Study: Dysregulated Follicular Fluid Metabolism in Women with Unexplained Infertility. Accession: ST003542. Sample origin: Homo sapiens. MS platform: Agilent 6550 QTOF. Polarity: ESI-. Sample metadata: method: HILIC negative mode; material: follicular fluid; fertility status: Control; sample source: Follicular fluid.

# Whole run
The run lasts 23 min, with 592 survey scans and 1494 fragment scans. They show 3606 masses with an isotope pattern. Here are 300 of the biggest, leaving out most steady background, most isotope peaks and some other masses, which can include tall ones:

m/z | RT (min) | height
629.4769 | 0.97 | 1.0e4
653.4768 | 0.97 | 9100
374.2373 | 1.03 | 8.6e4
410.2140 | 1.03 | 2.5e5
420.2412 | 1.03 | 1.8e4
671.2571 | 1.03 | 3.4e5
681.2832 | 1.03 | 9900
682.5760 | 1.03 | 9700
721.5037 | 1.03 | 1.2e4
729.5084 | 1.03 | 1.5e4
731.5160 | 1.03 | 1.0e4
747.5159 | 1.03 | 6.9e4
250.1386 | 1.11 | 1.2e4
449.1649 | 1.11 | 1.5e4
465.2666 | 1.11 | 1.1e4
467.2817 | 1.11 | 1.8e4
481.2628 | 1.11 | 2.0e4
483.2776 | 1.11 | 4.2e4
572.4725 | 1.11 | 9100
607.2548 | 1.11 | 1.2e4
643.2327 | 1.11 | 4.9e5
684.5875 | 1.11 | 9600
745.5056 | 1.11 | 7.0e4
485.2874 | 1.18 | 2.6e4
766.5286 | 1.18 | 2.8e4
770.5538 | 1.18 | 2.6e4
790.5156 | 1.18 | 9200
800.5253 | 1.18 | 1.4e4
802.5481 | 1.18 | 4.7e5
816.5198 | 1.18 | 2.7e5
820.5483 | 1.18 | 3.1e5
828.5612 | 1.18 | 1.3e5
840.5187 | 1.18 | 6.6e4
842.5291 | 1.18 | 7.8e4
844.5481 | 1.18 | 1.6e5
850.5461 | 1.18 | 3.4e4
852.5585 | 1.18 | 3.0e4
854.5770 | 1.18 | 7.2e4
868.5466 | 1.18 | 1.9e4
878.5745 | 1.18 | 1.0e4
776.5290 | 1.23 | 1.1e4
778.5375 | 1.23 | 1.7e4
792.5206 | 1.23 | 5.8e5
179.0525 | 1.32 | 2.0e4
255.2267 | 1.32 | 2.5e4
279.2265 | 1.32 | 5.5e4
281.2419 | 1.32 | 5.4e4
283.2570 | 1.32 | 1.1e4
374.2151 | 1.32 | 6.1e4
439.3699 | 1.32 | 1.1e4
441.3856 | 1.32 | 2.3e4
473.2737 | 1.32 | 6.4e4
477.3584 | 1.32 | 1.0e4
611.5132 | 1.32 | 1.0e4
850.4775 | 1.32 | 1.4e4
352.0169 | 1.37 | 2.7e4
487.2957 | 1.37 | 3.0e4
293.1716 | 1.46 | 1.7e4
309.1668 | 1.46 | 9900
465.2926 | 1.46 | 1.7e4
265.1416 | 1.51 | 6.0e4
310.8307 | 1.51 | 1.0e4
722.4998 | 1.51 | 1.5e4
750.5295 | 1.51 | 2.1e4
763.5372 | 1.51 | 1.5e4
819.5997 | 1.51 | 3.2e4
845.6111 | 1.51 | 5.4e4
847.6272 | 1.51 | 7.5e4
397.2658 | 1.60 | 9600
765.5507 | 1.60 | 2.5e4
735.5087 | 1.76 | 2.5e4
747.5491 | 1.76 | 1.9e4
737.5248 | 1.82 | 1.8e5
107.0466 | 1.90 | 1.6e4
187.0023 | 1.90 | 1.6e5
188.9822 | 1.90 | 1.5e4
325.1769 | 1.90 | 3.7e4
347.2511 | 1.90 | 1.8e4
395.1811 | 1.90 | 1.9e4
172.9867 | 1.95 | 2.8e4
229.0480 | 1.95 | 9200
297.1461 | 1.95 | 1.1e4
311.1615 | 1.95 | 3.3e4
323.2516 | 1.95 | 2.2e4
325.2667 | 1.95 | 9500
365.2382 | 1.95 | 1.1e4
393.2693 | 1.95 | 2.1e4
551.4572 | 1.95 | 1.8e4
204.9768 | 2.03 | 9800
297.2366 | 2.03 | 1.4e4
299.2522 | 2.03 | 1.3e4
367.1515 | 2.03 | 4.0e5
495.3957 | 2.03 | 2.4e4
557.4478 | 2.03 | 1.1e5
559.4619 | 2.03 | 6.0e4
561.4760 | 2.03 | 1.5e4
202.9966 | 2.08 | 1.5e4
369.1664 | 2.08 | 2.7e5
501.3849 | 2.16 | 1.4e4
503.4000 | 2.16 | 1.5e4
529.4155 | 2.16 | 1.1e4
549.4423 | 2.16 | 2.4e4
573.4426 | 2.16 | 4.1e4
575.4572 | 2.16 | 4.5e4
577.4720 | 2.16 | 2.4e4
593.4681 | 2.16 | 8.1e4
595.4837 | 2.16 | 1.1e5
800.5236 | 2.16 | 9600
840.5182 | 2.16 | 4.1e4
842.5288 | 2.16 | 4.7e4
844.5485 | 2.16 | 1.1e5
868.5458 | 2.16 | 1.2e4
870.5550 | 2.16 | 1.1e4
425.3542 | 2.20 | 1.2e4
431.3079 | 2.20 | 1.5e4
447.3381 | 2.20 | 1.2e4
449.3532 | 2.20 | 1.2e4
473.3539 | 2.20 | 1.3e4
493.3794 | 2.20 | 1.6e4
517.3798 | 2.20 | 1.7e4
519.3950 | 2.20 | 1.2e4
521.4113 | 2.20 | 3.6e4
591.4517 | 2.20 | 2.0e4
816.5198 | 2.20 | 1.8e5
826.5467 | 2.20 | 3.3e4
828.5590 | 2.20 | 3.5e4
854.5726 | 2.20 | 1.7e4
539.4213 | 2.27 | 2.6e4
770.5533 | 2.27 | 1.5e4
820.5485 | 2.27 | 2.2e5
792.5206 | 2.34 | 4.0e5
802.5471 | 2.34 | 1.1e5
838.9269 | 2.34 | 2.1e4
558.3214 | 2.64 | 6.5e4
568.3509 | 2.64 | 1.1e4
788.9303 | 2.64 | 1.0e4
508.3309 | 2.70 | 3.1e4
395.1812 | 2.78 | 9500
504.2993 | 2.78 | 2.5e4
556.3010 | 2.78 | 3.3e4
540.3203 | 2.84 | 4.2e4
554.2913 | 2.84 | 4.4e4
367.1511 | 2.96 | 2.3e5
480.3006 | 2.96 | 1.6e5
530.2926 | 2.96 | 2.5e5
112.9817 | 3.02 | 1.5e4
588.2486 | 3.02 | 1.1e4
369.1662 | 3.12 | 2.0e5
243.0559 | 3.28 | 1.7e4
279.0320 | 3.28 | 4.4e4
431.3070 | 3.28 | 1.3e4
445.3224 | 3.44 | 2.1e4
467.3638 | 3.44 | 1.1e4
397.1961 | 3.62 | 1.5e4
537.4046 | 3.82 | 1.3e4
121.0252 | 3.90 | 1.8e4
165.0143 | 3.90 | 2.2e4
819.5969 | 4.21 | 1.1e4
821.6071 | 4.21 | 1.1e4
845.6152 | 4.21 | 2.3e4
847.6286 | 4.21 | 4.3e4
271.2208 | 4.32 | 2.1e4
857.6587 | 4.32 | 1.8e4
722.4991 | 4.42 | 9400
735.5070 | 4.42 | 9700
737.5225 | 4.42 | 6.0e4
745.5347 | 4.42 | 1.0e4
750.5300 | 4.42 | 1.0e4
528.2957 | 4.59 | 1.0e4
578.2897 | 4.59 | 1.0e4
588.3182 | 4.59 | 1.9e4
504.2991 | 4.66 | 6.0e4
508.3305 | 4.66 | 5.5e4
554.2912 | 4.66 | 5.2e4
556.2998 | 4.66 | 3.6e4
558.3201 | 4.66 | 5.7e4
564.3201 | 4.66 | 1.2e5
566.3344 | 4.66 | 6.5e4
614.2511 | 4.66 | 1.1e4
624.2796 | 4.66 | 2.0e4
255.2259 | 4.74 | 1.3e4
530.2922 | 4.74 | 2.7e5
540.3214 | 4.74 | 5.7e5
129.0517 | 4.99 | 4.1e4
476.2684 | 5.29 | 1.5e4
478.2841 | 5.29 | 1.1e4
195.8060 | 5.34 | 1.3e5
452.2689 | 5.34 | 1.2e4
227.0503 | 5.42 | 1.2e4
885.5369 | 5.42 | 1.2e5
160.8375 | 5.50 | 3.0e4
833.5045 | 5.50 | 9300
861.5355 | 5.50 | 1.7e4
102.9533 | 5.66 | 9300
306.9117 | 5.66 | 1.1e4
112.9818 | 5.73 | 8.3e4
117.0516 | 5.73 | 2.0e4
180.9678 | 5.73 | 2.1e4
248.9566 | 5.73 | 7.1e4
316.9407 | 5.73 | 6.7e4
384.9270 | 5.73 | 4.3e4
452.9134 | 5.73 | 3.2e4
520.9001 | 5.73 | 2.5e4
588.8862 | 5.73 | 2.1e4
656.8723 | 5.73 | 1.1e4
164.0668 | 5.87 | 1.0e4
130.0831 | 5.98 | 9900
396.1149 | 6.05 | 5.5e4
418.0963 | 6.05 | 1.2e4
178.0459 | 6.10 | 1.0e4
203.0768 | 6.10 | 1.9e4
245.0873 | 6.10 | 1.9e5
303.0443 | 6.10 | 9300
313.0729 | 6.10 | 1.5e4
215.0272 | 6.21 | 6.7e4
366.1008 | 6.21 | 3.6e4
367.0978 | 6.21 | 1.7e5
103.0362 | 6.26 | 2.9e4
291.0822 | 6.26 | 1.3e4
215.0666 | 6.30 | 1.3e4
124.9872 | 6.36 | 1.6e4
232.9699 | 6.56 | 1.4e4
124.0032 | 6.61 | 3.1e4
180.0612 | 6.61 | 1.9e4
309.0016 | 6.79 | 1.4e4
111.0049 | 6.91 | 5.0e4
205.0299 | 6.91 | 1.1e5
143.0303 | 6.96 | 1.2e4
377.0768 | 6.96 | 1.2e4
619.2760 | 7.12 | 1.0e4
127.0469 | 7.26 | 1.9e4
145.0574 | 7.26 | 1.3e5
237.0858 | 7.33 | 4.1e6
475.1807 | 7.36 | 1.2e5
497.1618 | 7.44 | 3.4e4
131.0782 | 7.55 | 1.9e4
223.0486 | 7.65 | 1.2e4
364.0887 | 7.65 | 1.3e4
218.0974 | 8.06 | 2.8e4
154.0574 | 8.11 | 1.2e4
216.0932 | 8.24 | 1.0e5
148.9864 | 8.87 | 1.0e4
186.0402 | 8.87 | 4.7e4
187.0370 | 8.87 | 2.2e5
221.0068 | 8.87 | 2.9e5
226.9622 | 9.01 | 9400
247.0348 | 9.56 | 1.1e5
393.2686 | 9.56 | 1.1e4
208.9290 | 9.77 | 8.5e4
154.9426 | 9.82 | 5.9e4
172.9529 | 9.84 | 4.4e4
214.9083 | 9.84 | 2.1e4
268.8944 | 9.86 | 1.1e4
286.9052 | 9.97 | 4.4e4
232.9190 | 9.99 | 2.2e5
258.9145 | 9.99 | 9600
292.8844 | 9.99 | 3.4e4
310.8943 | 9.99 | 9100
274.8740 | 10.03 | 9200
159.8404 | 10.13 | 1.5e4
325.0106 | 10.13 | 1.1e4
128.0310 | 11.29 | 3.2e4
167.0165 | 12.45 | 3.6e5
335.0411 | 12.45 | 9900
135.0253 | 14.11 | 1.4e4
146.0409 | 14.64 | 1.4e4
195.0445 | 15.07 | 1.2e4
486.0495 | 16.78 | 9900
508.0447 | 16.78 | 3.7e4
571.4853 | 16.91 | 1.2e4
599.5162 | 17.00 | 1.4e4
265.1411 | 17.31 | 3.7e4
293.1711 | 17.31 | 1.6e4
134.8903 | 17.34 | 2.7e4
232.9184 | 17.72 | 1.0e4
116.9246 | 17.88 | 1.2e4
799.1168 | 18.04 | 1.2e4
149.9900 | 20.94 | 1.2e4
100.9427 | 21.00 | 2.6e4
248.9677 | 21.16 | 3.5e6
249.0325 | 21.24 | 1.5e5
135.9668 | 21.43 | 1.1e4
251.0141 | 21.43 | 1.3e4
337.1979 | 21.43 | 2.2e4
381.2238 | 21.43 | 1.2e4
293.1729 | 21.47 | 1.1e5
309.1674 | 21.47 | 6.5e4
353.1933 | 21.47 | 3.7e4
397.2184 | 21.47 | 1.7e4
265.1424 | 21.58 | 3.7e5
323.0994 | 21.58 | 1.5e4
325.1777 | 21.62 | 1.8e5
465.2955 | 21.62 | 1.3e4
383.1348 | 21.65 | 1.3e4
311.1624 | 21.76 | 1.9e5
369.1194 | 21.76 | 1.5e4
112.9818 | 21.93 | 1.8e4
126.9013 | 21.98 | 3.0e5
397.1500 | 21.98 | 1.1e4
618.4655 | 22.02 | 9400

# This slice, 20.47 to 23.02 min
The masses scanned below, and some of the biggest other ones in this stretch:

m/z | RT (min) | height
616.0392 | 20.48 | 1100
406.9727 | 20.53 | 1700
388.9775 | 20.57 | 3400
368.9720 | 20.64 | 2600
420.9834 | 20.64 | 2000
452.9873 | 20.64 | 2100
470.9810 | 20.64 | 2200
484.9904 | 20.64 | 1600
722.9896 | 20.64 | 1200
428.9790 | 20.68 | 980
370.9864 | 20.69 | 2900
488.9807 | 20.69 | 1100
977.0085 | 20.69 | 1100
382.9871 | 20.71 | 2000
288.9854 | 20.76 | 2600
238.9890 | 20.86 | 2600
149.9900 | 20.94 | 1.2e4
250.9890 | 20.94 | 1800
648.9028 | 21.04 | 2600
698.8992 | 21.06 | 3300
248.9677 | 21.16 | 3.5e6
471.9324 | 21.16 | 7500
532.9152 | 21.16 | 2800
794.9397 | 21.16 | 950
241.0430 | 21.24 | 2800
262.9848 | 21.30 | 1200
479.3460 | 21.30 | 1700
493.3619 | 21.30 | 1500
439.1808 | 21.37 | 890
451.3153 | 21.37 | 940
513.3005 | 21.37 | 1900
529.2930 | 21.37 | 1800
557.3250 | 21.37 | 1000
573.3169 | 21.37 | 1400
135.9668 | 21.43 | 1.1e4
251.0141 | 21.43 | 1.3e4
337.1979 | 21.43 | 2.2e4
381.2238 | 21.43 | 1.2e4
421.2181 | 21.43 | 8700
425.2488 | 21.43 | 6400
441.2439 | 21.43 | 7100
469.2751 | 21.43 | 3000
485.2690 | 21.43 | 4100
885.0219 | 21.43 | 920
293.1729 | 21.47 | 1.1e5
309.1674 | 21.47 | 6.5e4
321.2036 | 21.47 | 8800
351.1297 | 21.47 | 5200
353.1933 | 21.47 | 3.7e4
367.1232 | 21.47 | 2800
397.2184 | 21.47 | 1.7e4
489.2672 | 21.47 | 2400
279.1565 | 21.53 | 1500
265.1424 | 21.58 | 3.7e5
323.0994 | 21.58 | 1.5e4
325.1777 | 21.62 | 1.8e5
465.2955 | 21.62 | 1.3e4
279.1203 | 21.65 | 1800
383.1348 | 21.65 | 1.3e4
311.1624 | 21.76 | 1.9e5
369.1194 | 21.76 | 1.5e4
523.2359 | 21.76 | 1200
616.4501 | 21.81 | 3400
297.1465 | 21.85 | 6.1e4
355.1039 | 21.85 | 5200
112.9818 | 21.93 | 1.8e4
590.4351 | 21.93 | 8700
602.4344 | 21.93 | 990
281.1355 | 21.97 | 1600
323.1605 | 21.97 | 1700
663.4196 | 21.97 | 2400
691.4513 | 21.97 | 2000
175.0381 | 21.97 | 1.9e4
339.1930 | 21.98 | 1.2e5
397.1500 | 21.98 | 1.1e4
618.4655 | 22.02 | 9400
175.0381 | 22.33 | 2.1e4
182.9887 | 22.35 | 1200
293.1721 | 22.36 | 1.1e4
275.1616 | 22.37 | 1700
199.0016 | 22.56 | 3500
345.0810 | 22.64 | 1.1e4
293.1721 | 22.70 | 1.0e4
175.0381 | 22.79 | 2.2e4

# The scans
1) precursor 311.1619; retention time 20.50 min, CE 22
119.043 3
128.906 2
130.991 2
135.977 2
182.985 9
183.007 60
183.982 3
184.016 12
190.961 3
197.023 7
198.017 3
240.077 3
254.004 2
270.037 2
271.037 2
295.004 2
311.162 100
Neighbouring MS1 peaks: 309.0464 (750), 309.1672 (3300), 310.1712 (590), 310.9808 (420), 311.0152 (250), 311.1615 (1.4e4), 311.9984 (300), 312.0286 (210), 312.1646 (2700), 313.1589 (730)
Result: C20H23O3-; most likely C20H24O3 as [M-H]-. No structure assigned. This scan alone may not settle the call.

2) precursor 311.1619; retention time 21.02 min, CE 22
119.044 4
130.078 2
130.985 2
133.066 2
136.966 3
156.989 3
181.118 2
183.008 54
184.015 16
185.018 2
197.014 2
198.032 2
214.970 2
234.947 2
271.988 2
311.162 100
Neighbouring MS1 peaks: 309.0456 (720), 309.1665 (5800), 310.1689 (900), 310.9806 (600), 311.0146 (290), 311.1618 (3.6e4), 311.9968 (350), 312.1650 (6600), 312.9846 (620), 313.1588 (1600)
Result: Tentative formulas, best first: C20H23O3- 0.55. If right, neutral C20H24O3, [M-H]-. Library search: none.

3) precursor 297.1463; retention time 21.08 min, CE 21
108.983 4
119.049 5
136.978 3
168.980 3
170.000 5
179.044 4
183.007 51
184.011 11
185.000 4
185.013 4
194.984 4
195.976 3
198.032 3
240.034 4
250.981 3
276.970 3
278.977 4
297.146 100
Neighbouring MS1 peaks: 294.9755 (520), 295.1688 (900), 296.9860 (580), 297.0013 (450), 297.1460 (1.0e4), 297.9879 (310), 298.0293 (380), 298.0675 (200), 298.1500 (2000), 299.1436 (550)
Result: The ion is C19H21O3-. This scan alone may not settle the call.
Annotated peaks:
- m/z 297.146 precursor
- m/z 119.049 C8H7O- loss of C11H14O2

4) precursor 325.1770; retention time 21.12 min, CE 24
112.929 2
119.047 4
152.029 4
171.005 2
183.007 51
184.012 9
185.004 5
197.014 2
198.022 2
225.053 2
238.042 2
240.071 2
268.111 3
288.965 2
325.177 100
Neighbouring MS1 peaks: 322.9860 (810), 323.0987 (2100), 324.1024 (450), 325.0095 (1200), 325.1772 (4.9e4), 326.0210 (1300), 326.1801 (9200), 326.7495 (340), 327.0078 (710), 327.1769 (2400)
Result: Reads as iron adduct ion (FeC12H33N2O4-).

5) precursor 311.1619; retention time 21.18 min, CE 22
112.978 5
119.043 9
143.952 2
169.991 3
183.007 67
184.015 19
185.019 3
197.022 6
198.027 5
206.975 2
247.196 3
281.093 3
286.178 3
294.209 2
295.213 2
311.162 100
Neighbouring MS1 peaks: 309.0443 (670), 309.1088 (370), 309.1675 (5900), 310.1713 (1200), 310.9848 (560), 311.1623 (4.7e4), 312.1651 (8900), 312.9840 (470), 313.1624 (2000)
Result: Tentative formulas, best first: C20H23O3- 0.41. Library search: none.

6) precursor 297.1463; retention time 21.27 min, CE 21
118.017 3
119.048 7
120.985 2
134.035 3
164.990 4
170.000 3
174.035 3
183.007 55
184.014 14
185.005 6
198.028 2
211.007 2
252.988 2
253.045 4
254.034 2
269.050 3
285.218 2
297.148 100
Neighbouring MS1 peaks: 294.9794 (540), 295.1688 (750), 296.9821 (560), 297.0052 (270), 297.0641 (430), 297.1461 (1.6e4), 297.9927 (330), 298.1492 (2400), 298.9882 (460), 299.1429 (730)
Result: Best ion formula, uncertain: C19H21O3-. This scan alone may not settle the call.

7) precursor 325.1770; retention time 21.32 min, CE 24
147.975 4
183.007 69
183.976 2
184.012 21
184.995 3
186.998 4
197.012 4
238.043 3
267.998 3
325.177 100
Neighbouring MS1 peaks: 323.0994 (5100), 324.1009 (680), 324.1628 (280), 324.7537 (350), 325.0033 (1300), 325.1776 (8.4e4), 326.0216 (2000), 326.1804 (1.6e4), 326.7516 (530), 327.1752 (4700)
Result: Reads as iron adduct ion (FeC12H33N2O4-).

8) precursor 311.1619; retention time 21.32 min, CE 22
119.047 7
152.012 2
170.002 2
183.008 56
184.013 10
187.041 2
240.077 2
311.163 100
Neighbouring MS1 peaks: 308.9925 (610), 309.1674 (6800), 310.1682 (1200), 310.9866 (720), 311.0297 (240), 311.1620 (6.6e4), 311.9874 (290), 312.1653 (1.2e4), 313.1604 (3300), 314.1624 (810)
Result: Tentative formulas, best first: C20H23O3- 0.36. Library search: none.

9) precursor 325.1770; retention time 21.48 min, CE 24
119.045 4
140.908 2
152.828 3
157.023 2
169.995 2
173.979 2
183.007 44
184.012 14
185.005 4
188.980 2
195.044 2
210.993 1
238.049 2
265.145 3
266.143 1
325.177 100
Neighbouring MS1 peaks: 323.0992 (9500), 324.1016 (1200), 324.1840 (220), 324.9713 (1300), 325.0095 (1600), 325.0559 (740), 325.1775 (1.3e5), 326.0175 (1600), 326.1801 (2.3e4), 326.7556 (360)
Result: Reads as iron adduct ion (FeC12H33N2O4-).

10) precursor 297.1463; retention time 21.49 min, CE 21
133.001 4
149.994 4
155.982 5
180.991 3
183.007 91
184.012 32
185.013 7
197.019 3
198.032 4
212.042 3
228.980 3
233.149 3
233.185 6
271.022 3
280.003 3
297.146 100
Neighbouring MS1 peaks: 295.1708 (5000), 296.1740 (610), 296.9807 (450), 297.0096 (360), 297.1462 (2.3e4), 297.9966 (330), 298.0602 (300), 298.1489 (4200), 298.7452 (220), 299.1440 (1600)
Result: The ion is C19H21O3-. This scan alone may not settle the call.

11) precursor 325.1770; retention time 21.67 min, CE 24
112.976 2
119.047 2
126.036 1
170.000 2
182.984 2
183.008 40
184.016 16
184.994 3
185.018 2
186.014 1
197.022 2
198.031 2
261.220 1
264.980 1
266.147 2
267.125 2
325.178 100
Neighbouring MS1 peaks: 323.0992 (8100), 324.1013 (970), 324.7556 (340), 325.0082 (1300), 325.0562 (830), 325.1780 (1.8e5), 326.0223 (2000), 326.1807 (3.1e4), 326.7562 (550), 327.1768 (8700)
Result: Reads as iron adduct ion (FeC12H33N2O4-).

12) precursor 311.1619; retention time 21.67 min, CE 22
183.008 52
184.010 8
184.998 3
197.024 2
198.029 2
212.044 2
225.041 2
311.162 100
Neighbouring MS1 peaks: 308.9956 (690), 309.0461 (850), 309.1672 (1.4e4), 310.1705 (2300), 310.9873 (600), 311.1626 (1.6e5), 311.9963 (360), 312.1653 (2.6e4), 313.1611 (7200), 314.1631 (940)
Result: Tentative formulas, best first: C20H23O3- 0.33. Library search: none.

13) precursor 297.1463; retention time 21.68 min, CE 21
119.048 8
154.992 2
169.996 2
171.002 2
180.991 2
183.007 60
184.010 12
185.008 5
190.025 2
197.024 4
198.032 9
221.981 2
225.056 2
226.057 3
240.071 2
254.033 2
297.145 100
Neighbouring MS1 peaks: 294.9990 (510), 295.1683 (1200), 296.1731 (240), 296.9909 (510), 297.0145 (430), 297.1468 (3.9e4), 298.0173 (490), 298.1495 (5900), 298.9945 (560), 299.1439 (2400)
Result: Tentative formulas, best first: C19H21O3- 0.23. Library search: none.

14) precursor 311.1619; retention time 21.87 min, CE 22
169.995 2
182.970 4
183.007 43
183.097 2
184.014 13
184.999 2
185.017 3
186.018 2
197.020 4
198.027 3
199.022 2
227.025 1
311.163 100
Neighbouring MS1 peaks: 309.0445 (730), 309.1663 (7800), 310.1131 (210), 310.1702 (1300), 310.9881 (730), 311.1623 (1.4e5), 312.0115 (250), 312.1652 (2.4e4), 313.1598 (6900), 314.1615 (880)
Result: Tentative formulas, best first: C20H23O3- 0.32. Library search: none.

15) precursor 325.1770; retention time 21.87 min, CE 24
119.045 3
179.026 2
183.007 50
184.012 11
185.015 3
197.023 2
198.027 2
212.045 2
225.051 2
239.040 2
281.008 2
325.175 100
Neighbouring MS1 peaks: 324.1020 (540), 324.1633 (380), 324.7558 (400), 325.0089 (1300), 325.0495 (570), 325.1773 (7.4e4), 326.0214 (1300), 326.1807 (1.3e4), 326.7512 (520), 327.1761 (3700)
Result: Reads as iron adduct ion (FeC12H33N2O4-).

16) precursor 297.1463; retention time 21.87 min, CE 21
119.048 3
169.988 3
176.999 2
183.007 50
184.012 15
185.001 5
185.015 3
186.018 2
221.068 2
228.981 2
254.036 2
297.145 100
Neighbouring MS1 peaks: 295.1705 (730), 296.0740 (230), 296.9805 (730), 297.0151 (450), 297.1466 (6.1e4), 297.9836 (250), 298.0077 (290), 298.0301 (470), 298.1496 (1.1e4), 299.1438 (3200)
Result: Tentative formulas, best first: C19H21O3- 0.19. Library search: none.

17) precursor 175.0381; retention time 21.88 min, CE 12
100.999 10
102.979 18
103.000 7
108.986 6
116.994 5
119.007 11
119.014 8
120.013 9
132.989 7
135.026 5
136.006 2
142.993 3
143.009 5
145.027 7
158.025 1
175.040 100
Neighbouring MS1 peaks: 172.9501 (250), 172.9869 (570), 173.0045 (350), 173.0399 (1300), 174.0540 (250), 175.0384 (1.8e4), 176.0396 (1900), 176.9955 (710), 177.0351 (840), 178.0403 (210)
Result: Reads as calcium adduct ion (CaC4H11N2O3-). This scan alone may not settle the call.

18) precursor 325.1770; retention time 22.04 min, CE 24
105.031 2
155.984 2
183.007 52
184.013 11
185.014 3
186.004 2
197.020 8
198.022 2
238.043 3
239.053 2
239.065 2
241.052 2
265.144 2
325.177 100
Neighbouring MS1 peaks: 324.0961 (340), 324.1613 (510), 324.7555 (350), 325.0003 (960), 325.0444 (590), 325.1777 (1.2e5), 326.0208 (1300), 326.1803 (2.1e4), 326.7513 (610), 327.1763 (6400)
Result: Reads as iron adduct ion (FeC12H33N2O4-).

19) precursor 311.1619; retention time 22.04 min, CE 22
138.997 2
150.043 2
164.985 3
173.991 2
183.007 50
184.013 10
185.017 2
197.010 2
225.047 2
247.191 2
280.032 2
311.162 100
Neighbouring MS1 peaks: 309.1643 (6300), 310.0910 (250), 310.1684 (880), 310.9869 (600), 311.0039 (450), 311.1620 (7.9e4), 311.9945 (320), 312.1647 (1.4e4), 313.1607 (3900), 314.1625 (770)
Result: Tentative formulas, best first: C14H24N4O2P- 0.48. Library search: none.

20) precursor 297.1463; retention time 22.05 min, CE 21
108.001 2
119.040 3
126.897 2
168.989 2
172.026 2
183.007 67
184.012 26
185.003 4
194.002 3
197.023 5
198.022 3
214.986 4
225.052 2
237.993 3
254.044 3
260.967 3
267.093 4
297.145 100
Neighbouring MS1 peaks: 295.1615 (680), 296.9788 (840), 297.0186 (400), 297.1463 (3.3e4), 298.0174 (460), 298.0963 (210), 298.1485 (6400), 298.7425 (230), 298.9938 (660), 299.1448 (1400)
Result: Best ion formula, uncertain: C19H21O3-. This scan alone may not settle the call.

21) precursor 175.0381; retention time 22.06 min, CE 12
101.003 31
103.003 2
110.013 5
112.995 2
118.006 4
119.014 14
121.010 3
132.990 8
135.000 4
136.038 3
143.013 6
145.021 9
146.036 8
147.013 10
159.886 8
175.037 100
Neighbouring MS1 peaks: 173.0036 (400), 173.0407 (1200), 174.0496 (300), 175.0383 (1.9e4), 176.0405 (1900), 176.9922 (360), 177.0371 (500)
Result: Reads as calcium adduct ion (CaC4H11N2O3-). This scan alone may not settle the call.

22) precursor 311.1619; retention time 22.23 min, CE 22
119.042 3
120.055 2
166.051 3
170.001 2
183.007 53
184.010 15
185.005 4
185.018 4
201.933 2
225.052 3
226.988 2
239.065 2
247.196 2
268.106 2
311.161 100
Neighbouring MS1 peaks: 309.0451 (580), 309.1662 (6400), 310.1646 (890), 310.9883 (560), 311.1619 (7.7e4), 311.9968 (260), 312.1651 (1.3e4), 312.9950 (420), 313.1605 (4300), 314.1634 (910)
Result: Tentative formulas, best first: C20H23O3- 0.25. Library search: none.

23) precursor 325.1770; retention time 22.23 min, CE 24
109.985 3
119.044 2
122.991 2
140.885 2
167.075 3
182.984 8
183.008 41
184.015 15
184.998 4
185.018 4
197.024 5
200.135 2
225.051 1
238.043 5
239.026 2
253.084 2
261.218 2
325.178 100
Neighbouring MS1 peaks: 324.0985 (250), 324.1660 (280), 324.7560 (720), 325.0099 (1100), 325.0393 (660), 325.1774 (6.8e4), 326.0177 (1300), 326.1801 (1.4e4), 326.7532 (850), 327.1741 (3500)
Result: Tentative formulas, best first: C21H25O3- 0.37. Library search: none.

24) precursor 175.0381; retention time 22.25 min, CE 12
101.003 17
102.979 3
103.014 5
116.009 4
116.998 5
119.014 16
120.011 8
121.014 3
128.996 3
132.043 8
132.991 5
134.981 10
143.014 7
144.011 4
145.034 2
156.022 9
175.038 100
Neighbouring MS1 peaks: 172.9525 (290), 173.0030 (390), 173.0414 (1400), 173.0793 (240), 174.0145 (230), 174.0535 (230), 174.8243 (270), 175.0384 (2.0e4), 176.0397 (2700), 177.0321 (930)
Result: Reads as calcium adduct ion (CaC4H11N2O3-). This scan alone may not settle the call.

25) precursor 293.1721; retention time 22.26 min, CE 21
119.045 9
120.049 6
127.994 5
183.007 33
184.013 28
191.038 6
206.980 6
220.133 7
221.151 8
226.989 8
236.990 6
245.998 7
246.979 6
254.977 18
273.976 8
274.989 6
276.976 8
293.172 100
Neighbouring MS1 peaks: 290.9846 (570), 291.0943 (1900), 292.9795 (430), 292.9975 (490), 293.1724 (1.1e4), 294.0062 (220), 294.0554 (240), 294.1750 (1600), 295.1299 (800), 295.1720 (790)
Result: Best ion formula, uncertain: C17H25O4-. This scan alone may not settle the call.

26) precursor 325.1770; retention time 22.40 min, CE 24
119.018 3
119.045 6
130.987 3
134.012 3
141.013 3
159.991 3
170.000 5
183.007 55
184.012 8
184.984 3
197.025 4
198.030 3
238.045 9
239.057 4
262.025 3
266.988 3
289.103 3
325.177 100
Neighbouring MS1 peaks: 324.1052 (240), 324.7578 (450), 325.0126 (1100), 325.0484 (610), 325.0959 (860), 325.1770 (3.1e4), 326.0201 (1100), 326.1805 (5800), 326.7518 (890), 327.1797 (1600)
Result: Tentative formulas, best first: C21H25O3- 0.28. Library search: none.

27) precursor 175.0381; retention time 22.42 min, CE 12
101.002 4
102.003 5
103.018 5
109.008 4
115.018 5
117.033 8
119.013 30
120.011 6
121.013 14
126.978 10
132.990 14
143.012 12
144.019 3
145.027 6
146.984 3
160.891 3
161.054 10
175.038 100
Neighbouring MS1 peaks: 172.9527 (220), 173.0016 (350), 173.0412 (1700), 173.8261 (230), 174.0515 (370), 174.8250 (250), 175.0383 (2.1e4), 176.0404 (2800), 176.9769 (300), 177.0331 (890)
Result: Best ion formula, uncertain: C10H7O3-. This scan alone may not settle the call.

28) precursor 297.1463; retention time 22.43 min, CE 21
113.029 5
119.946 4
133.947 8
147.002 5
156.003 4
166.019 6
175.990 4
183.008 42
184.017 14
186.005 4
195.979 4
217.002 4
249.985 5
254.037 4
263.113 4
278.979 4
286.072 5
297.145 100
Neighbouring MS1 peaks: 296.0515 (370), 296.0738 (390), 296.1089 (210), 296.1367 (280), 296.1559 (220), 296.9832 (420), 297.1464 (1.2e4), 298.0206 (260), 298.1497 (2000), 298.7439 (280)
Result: Best ion formula, uncertain: C19H21O3-. This scan alone may not settle the call.

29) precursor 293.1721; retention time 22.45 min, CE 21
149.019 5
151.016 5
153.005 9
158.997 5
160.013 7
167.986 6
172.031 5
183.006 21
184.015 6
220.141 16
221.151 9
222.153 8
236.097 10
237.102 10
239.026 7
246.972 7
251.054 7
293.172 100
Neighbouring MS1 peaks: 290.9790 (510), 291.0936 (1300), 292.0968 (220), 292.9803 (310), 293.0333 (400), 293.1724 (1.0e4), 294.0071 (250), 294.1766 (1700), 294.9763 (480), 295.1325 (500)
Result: Best ion formula, uncertain: C17H25O4-. This scan alone may not settle the call.

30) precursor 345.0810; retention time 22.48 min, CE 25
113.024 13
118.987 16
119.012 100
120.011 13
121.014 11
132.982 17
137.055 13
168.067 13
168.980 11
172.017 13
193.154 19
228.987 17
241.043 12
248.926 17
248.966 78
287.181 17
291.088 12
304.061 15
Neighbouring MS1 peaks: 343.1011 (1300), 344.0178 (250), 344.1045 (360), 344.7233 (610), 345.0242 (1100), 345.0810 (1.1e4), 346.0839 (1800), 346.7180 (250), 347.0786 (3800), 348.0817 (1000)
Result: Small ions: 113.024 C5H5O3-. Formula: undetermined. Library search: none.

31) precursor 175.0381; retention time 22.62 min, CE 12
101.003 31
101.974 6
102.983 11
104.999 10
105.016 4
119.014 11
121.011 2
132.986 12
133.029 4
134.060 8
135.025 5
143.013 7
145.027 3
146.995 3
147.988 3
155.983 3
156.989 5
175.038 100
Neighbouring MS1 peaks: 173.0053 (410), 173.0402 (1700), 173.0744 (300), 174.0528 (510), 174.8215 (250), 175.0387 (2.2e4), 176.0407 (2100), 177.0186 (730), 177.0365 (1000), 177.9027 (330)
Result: Best ion formula, uncertain: C10H7O3-. This scan alone may not settle the call.

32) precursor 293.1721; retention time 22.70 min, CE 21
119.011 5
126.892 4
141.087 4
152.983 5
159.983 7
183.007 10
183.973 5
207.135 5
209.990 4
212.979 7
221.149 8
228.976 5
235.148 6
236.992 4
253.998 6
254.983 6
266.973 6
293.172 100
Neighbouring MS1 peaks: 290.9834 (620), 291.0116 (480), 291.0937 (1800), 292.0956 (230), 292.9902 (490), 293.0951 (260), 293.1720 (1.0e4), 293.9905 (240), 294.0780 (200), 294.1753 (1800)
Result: Best ion formula, uncertain: C17H25O4-. This scan alone may not settle the call.

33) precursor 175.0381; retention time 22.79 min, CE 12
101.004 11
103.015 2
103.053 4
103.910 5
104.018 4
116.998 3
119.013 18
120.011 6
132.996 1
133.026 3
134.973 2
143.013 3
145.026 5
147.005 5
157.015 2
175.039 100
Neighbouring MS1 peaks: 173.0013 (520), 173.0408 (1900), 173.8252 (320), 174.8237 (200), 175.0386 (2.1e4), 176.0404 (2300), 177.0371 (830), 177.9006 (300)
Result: Reads as calcium adduct ion (CaC5H10N3Na-).

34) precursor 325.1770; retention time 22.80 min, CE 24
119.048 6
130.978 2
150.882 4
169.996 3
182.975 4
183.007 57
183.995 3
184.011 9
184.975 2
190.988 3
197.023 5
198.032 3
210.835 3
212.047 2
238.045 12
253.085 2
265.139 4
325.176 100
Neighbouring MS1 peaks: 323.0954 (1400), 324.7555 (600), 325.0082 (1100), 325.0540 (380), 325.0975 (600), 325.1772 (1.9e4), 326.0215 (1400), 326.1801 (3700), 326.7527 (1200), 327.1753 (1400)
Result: Best ion formula, uncertain: C21H25O3-. This scan alone may not settle the call.
Candidates for C21H26O3 [M-H]-, with the chance of each:
- Octabenzone, CCCCCCCCOc1ccc(C(=O)c2ccccc2)c(O)c1 0.17
- none of these 0.83
Annotated peaks:
- m/z 325.176 precursor
- m/z 253.085 C16H13O3- loss of C5H12

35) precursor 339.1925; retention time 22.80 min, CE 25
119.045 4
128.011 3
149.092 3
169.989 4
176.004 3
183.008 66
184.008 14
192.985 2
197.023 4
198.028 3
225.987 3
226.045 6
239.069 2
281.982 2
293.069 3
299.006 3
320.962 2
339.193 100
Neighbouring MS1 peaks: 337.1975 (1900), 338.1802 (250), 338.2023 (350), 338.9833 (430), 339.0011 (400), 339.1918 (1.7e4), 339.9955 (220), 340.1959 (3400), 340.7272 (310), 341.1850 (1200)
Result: Best ion formula, uncertain: C22H27O3-. This scan alone may not settle the call.

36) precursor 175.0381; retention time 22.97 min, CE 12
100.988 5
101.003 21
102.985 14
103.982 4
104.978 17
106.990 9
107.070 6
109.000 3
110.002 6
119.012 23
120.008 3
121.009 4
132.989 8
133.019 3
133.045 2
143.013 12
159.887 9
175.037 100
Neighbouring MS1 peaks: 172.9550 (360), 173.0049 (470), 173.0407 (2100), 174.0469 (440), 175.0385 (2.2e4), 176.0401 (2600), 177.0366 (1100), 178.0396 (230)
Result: Best ion formula, uncertain: C10H7O3-. This scan alone may not settle the call.

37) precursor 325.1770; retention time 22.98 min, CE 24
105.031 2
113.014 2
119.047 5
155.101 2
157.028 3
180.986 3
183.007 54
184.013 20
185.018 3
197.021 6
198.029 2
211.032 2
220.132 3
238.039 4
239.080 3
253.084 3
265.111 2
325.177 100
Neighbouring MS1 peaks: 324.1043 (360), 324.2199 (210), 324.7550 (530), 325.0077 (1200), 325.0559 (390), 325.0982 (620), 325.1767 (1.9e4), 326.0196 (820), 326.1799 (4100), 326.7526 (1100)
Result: Best ion formula, uncertain: C21H25O3-. This scan alone may not settle the call.
Candidates for C21H26O3 [M-H]-, with the chance of each:
- Octabenzone, CCCCCCCCOc1ccc(C(=O)c2ccccc2)c(O)c1 0.17
- none of these 0.83
Annotated peaks:
- m/z 325.177 precursor
- m/z 253.084 C16H13O3- loss of C5H12

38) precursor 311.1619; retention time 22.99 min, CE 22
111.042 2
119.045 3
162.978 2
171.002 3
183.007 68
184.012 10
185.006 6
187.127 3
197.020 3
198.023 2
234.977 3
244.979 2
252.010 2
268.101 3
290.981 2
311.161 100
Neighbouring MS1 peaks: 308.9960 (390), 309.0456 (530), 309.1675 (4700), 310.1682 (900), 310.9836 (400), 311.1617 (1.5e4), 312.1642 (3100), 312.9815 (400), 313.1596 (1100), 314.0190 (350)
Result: Tentative formulas, best first: C20H23O3- 0.10. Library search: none.

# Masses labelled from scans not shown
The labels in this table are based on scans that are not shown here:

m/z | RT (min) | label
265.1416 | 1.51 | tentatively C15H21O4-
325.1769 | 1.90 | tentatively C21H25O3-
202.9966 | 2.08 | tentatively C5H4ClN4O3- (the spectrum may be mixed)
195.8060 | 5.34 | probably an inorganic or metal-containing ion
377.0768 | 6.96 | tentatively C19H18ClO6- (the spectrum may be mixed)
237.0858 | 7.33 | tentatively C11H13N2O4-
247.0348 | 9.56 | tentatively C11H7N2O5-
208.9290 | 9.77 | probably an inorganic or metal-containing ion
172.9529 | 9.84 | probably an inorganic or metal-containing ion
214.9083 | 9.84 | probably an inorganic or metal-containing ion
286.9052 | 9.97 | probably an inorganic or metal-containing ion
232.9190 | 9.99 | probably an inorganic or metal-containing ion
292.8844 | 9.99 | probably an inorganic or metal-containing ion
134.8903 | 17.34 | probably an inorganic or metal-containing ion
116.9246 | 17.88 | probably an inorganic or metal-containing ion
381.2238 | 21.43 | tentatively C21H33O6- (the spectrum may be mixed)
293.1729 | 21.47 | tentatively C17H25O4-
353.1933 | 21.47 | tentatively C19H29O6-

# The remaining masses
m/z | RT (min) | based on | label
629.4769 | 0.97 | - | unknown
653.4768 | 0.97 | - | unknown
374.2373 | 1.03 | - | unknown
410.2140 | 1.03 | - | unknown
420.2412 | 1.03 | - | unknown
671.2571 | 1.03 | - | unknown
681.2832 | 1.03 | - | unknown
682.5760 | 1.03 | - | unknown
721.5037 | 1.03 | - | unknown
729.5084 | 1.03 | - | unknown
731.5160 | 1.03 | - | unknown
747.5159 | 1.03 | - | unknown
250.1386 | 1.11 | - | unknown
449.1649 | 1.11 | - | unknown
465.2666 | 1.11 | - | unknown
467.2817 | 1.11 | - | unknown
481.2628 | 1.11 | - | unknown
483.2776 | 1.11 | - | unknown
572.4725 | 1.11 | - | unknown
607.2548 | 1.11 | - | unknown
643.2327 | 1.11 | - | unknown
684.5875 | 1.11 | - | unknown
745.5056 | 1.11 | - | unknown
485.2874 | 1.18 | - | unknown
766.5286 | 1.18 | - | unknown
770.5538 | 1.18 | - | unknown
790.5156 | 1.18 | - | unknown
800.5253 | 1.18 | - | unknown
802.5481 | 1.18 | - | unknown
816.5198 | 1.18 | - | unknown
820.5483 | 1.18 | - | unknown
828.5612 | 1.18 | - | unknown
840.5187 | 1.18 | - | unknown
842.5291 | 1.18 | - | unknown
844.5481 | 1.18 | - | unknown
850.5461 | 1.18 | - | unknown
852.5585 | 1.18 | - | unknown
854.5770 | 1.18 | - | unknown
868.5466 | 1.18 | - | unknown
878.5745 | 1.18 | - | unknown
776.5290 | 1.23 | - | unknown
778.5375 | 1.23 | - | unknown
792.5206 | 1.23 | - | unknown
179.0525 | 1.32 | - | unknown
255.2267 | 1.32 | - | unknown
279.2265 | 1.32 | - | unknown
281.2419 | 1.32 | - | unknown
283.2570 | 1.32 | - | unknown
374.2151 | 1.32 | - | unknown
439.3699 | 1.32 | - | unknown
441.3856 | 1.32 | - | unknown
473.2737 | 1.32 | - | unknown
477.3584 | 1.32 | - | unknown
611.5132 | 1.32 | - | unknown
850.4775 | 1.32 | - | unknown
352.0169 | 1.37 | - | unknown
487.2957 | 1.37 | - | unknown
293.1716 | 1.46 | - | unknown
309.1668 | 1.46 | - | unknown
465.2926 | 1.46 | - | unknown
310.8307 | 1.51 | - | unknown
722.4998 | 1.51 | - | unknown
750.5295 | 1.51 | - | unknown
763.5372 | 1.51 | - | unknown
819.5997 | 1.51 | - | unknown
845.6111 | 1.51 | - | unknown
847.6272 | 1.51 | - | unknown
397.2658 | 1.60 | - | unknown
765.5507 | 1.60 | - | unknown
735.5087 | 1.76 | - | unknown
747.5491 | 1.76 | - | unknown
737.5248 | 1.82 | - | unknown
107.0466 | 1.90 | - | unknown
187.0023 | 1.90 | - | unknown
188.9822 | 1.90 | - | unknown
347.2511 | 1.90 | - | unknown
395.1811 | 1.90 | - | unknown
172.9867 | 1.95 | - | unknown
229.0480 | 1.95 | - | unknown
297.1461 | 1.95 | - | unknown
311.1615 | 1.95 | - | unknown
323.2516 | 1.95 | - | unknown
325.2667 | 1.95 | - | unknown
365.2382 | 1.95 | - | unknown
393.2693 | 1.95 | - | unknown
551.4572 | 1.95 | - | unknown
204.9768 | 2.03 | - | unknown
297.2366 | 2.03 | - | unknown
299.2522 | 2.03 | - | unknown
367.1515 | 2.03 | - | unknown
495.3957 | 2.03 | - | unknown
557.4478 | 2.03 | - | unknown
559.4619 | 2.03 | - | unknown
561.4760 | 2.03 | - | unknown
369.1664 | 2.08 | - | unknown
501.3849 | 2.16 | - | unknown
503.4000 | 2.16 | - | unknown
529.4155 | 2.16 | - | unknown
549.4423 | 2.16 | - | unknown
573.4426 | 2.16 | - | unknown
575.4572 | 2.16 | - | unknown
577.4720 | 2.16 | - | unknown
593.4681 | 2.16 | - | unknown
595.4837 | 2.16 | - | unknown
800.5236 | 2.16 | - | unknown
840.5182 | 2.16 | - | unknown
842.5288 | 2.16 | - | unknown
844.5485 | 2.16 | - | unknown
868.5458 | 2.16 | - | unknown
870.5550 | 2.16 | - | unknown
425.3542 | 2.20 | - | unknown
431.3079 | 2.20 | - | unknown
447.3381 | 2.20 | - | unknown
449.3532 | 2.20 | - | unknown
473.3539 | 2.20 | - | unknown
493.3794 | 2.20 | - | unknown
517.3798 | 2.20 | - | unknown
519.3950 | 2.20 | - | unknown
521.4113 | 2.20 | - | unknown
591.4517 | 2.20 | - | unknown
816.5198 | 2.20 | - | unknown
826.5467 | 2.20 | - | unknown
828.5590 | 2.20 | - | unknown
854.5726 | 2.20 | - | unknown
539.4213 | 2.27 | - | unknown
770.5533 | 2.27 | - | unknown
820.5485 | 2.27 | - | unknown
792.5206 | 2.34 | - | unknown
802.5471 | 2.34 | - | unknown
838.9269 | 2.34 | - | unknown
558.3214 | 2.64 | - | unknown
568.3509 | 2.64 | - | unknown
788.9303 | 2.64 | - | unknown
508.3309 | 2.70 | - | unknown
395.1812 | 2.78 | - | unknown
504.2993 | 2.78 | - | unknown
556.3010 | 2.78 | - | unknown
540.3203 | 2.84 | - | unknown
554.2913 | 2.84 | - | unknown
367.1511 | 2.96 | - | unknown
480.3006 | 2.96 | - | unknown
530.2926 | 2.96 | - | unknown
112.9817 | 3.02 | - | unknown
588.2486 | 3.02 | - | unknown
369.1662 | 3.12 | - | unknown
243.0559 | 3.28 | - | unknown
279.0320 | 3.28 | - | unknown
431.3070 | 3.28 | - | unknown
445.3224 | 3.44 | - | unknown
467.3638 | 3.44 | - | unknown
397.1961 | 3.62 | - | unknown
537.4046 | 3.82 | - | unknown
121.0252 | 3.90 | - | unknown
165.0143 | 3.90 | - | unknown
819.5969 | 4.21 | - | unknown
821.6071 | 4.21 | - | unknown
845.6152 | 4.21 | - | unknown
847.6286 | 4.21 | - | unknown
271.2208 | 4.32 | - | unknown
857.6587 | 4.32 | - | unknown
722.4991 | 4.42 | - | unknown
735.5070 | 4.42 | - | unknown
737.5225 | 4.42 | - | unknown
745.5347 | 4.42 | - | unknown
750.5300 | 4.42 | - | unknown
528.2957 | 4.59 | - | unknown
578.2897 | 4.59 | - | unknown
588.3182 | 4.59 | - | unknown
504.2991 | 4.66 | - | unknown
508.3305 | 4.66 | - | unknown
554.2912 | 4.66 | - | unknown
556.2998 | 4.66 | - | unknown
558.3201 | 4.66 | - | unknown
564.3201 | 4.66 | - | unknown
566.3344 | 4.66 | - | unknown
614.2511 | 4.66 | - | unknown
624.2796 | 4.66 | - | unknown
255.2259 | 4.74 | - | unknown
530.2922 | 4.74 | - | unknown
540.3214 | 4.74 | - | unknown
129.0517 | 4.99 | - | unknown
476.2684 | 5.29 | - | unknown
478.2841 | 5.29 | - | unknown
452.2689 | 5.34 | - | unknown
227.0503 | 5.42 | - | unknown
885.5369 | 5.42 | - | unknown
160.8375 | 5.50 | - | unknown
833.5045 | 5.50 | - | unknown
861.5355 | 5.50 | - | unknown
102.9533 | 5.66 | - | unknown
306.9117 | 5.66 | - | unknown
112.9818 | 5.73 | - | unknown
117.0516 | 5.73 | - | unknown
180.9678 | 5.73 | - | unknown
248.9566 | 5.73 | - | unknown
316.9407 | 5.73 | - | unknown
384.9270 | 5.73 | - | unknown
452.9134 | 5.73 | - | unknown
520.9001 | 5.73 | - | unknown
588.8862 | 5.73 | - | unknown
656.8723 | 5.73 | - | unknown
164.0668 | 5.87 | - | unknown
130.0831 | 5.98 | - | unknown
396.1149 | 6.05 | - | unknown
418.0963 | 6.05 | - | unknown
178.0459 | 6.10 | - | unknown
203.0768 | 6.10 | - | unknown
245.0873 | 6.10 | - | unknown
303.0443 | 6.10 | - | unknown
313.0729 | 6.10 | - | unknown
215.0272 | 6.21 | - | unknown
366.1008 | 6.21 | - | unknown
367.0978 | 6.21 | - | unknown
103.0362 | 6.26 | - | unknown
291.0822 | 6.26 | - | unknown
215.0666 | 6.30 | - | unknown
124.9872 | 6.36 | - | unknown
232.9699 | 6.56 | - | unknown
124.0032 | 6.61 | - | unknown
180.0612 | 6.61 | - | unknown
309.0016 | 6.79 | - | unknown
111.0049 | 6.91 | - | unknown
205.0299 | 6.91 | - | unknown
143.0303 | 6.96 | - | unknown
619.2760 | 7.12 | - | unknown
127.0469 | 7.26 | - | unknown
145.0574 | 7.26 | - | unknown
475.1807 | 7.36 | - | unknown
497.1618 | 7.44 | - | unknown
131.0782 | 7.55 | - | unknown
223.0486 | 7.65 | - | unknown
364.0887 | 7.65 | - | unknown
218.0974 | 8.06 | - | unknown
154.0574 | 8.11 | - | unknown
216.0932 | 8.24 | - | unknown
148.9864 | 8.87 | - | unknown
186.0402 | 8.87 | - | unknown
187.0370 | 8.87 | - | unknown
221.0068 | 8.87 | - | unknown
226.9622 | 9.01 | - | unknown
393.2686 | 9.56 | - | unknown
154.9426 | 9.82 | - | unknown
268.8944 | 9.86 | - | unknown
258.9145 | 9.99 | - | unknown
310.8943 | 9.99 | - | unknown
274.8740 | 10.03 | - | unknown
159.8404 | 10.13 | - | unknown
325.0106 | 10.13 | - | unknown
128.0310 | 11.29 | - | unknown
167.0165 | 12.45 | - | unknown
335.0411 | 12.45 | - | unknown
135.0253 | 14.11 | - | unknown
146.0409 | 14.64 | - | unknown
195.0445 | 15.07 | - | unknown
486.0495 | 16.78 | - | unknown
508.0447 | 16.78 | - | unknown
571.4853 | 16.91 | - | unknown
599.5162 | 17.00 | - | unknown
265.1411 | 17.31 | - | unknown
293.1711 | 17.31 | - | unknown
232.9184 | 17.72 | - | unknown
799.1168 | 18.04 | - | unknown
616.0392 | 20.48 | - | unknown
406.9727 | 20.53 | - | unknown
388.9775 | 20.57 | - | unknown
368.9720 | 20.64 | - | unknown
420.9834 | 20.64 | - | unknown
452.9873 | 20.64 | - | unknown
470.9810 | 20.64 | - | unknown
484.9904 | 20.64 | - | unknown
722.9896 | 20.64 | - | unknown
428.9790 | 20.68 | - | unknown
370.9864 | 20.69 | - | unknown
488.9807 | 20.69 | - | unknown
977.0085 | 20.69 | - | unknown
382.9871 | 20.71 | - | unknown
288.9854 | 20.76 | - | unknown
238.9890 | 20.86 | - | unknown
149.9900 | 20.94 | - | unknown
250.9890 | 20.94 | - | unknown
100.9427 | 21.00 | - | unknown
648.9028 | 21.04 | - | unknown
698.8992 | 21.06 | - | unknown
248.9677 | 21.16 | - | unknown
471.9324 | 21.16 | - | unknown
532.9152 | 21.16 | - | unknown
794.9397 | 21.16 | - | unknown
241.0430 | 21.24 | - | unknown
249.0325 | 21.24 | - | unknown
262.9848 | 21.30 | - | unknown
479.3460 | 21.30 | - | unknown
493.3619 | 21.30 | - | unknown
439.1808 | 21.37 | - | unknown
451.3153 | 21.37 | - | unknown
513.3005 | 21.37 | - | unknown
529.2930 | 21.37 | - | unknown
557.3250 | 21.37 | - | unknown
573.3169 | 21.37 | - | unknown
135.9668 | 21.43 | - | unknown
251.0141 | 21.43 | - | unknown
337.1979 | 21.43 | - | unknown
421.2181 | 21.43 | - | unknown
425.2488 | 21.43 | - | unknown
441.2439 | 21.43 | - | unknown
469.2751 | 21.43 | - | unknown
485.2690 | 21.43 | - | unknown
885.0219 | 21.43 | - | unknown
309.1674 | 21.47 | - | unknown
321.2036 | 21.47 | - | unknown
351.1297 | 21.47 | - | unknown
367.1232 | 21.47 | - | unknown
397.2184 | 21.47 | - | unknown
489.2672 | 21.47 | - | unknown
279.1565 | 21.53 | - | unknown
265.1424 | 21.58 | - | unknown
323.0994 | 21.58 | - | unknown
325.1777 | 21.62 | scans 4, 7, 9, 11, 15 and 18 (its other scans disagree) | probably an iron adduct ion
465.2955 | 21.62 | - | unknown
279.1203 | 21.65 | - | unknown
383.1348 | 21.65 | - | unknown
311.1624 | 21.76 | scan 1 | probably C20H24O3 [M-H]-
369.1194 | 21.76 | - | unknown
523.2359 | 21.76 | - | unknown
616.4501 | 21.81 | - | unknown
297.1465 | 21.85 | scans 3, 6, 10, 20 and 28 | probably C19H21O3-
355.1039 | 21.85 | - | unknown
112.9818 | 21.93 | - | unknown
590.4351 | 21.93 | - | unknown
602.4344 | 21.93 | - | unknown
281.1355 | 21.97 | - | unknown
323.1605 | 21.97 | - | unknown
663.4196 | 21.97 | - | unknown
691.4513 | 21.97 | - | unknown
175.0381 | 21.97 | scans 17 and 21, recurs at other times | probably a calcium adduct ion (perhaps background, or a peak's tail)
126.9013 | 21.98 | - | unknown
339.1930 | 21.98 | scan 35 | tentatively C22H27O3-
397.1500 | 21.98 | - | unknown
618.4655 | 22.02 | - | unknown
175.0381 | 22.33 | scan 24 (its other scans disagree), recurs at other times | probably a calcium adduct ion (perhaps background, or a peak's tail)
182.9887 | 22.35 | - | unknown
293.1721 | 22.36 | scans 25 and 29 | tentatively C17H25O4-
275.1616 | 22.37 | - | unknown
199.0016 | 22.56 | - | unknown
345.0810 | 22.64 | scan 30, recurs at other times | unknown (perhaps background, or a peak's tail)
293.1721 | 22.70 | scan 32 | tentatively C17H25O4-
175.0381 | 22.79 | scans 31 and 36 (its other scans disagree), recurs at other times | tentatively C10H7O3- (perhaps background, or a peak's tail)